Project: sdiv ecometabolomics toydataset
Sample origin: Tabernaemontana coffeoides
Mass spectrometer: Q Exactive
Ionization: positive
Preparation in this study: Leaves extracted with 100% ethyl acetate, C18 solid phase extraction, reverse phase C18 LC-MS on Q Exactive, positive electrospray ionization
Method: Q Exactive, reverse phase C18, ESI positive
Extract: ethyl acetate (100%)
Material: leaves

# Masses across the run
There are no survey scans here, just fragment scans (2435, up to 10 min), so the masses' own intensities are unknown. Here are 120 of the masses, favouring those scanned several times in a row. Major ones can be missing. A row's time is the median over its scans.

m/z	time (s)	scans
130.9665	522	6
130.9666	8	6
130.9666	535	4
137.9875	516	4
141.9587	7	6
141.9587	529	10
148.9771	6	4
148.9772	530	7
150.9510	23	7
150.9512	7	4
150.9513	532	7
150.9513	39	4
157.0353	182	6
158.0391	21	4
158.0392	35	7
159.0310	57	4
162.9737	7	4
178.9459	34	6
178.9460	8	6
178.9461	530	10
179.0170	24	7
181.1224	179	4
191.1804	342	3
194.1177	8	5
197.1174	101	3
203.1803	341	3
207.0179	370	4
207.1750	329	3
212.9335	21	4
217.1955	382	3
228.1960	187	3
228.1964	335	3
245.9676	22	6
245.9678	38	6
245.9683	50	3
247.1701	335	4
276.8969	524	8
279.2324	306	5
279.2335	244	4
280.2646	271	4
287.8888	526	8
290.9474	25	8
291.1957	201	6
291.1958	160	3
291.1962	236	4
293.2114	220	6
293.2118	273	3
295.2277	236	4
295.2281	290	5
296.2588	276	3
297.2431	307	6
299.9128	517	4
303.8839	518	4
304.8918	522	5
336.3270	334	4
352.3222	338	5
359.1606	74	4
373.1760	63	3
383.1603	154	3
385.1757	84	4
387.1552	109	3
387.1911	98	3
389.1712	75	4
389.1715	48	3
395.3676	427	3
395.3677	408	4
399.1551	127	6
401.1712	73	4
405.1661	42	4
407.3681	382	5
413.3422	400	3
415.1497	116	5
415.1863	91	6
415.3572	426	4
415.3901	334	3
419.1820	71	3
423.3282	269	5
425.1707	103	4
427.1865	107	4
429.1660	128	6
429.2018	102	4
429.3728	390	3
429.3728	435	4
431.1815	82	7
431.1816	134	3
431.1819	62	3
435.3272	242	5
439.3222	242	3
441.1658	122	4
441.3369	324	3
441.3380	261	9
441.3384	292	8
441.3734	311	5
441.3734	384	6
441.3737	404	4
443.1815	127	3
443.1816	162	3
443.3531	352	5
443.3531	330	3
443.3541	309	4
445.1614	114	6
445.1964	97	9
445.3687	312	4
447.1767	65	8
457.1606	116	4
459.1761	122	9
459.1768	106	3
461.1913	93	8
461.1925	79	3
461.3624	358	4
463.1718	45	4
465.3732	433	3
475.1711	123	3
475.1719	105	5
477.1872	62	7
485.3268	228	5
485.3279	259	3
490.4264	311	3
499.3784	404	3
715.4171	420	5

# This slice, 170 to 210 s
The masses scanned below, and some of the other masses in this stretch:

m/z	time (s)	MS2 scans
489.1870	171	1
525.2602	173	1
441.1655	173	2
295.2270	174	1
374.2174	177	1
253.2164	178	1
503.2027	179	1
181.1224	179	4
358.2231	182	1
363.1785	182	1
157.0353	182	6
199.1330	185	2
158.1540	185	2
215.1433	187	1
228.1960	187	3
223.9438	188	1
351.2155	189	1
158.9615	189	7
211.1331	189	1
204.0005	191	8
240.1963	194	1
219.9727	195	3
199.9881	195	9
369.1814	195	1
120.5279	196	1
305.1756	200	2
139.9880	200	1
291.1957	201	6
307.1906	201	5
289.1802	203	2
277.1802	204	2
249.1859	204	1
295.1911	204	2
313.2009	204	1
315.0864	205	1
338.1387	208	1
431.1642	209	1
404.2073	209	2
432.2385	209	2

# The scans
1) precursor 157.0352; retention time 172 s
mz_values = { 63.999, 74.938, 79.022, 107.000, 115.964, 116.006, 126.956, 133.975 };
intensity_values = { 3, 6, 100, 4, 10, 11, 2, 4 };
The ion is C4H13O2S2+.

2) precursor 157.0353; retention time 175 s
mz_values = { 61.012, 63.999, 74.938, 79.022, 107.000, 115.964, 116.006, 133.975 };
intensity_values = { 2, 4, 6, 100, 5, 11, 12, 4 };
The ion is C4H13O2S2+.

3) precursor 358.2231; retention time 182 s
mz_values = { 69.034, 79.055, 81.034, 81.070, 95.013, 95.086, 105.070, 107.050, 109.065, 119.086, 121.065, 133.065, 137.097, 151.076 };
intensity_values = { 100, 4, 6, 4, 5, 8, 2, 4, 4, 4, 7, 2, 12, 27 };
Ion C18H32NO6+, likely [M+NH4]+ of C18H28O6; structure open.

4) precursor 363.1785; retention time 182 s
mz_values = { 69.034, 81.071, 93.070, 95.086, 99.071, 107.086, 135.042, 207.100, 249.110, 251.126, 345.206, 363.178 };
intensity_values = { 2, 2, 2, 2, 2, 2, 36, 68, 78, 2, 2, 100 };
Appears at about the same time as scan 3, and together they fit one molecule, C18H28O6, as [M+NH4]+ there and [M+Na]+ here. So this ion is probably C18H28NaO6+.

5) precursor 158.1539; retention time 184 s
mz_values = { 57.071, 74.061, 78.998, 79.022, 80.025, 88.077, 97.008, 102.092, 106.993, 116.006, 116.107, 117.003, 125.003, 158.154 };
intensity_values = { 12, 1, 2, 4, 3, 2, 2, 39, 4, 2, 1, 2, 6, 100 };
Ion C9H20NO+, likely [M+H]+ of C9H19NO; structure open.

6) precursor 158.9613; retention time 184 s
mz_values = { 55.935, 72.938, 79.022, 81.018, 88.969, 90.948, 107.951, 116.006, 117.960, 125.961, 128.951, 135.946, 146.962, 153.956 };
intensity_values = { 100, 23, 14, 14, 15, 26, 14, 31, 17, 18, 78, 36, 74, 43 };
Reads as salt cluster ion.

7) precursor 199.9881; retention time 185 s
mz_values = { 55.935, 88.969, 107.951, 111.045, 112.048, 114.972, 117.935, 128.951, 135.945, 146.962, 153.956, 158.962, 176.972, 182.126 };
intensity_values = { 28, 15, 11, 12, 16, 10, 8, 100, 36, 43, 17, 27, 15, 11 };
Reads as inorganic or metal-containing ion.

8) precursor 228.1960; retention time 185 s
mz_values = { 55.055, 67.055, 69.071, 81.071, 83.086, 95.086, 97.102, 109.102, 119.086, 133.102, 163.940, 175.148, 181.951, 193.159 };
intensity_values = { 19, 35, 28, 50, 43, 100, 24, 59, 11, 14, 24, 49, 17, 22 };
The ion is C13H26NO2+.

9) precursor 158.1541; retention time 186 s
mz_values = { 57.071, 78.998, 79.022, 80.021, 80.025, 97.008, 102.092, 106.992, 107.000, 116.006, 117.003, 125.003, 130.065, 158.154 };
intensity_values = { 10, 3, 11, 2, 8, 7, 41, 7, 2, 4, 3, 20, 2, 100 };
Losses from the precursor: C4H8 to 102.092. Ion C9H20NO+, likely [M+H]+ of C9H19NO; structure open.

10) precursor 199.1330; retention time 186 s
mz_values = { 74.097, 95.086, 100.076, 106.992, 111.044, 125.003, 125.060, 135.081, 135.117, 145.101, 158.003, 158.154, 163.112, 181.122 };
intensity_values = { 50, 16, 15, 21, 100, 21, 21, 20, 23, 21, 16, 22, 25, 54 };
Ion C11H19O3+, likely [M+H]+ of C11H18O3; structure open.

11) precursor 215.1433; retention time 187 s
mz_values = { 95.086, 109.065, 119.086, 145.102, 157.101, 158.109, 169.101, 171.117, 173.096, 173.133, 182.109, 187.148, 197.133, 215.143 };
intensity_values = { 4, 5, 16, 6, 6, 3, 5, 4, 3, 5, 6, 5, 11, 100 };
The ion is C15H19O+. Class: Prenol lipids.

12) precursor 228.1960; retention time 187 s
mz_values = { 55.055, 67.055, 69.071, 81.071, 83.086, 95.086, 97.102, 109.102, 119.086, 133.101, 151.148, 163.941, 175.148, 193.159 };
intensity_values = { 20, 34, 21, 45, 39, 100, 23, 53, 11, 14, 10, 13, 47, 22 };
The ion is C13H26NO2+.

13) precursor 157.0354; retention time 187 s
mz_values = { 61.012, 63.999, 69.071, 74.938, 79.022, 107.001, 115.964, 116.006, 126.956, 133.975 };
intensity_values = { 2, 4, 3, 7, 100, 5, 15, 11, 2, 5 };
The ion is C4H13O2S2+.

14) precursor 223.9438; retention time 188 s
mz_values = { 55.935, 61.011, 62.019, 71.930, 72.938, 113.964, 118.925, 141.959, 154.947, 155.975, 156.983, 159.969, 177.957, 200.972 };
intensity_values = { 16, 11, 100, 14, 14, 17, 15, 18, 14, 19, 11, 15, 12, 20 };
Reads as inorganic or metal-containing ion.

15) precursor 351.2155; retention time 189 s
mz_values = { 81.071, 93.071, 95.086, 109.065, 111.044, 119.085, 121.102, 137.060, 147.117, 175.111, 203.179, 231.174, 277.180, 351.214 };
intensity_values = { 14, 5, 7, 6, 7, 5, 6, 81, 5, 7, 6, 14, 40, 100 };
Small ions: 95.086 C7H11+, 93.071 C7H9+, 81.071 C6H9+. Formula candidates: C20H31O5+, score 0.29.

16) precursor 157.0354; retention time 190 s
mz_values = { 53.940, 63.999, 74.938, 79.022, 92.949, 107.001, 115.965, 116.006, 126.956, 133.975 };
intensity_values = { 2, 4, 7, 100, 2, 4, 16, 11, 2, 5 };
The ion is C4H13O2S2+.

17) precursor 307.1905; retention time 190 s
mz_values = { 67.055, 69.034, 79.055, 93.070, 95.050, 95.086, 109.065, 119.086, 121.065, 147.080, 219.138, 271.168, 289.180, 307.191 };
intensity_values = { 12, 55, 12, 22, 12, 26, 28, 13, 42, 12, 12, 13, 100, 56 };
Ion C18H27O4+, likely [M+H]+ of C18H26O4; structure open.

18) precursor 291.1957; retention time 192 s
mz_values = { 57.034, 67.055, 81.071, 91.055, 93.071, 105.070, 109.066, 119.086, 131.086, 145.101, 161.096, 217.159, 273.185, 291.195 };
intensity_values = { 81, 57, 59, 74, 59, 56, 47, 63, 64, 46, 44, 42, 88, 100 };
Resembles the [M+H-2H2O]+ spectrum of FA 18:2;O3 (m/z 293.2111); the precursor differs by -H2. (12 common, 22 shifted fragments) That gives C18H27O3+. The formula is firmer than the structure.

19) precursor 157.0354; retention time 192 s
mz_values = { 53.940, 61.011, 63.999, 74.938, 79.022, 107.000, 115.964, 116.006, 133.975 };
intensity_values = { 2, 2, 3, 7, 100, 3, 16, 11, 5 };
The ion is C4H13O2S2+.

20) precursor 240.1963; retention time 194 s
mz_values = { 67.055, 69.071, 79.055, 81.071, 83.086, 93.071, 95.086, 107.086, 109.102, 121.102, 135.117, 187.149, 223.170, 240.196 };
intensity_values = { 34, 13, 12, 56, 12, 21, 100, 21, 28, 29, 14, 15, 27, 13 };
The ion is C14H26NO2+.

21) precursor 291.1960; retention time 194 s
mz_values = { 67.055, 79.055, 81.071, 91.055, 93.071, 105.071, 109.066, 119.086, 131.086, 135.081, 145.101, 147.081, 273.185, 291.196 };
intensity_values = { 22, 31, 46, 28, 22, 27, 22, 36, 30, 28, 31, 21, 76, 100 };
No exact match. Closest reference: FA 18:2;O3 ([M+H-2H2O]+ 293.2111), shifted by -2.0157 (-H2). (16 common, 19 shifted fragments) That gives C18H27O3+. The formula is firmer than the structure.

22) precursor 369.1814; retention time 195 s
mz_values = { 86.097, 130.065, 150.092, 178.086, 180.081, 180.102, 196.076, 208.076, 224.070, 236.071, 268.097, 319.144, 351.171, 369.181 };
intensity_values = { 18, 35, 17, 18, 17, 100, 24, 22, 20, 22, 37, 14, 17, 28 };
Ion C21H25N2O4+, likely [M+H]+ of C21H24N2O4; structure open.
Chance of each structure for C21H24N2O4 [M+H]+:
- CC=C1CN(C)C2C(O)c3c([nH]c4ccccc34)C(=O)CC1C2C(=O)OC (in silico) 0.14
- CCC1CN(C)C(=O)C2(C(=O)OC)Cc3c([nH]c4ccccc34)C(=O)CC12 (in silico) 0.03
- other 0.83

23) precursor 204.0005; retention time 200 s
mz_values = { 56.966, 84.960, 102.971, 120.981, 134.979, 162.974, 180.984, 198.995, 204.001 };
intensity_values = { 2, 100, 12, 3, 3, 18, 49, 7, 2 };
Reads as inorganic or metal-containing ion.

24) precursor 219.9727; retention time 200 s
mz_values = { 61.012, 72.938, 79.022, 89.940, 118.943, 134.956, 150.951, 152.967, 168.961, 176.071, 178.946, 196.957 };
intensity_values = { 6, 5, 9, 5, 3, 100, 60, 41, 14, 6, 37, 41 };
Reads as inorganic or metal-containing ion.

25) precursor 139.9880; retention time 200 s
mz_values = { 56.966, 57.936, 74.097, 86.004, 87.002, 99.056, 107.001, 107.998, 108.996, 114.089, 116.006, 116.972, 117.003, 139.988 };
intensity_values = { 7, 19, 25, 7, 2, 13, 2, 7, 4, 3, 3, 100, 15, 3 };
No confident match or formula.

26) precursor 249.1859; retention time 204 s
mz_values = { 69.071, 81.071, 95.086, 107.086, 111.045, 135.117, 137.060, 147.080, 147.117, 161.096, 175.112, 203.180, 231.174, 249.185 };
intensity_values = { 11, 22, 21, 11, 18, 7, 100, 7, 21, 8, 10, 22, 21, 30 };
The ion is C16H25O2+.

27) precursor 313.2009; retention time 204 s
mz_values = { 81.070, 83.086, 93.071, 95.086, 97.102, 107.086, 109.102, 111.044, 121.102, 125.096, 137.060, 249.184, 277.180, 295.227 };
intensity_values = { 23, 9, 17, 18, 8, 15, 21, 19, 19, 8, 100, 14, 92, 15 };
The ion is C17H29O5+.

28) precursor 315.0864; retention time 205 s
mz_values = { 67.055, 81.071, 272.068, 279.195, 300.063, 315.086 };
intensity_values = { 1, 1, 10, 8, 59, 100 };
[M+H]+ of C17H14O6; probably Velutin, COc1cc(O)c2c(=O)cc(-c3ccc(O)c(OC)c3)oc2c1 or a near isomer. Class: Flavonoids.
Chance of each structure for C17H14O6 [M+H]+:
- Velutin, COc1cc(O)c2c(=O)cc(-c3ccc(O)c(OC)c3)oc2c1 0.44
- Pilloin, COc1cc(O)c2c(=O)cc(-c3ccc(OC)c(O)c3)oc2c1 0.11
- other 0.45

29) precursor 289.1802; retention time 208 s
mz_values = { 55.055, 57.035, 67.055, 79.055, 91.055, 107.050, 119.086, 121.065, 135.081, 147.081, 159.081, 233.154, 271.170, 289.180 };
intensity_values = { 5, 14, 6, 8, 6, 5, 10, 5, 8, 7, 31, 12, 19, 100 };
This mass peaks at the same time as that of scan 17, and together they fit one molecule, C18H26O4, as [M+H]+ there and [M+H-H2O]+ here. That would make the ion C18H25O3+.

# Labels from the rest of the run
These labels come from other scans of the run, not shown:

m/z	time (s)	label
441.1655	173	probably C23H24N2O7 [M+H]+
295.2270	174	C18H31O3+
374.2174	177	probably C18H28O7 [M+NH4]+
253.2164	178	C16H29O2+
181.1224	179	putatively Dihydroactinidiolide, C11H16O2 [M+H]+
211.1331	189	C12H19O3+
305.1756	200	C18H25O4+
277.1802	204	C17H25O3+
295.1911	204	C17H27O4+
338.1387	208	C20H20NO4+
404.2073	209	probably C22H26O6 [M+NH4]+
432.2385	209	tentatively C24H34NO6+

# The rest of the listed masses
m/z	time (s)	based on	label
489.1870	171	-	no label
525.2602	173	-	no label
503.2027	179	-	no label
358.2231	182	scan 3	probably C18H28O6 [M+NH4]+
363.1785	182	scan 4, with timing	probably [M+Na]+ of the molecule that gives 358.2231 (C18H28O6)
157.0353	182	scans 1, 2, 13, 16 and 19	C4H13O2S2+
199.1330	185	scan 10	probably C11H18O3 [M+H]+
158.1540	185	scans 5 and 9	probably C9H19NO [M+H]+
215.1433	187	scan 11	C15H19O+
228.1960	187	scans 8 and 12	C13H26NO2+
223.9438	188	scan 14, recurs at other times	probably an inorganic or metal-containing ion (perhaps background, or a peak's tail)
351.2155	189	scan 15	no label
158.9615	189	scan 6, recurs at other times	probably a salt cluster ion (perhaps background, or a peak's tail)
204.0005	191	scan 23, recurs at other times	probably an inorganic or metal-containing ion (perhaps background, or a peak's tail)
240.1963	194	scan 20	C14H26NO2+
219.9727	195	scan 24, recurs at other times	probably an inorganic or metal-containing ion (perhaps background, or a peak's tail)
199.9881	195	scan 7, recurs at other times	probably an inorganic or metal-containing ion (perhaps background, or a peak's tail)
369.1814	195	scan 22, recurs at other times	probably C21H24N2O4 [M+H]+ (perhaps background, or a peak's tail)
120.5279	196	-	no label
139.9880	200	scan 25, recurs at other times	no label (perhaps background, or a peak's tail)
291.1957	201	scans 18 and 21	C18H27O3+
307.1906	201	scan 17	probably C18H26O4 [M+H]+
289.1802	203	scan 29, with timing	probably [M+H-H2O]+ of the molecule that gives 307.1906 (C18H26O4)
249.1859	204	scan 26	C16H25O2+
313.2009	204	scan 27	C17H29O5+
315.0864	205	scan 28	likely Velutin or an isomer, C17H14O6 [M+H]+
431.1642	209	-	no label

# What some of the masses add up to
- At 182 s, 2 masses probably come from one molecule, C18H28O6: 358.2231 [M+NH4]+ and 363.1785 [M+Na]+.
- At 201 s, 2 masses probably come from one molecule, C18H26O4: 307.1906 [M+H]+ and 289.1802 [M+H-H2O]+.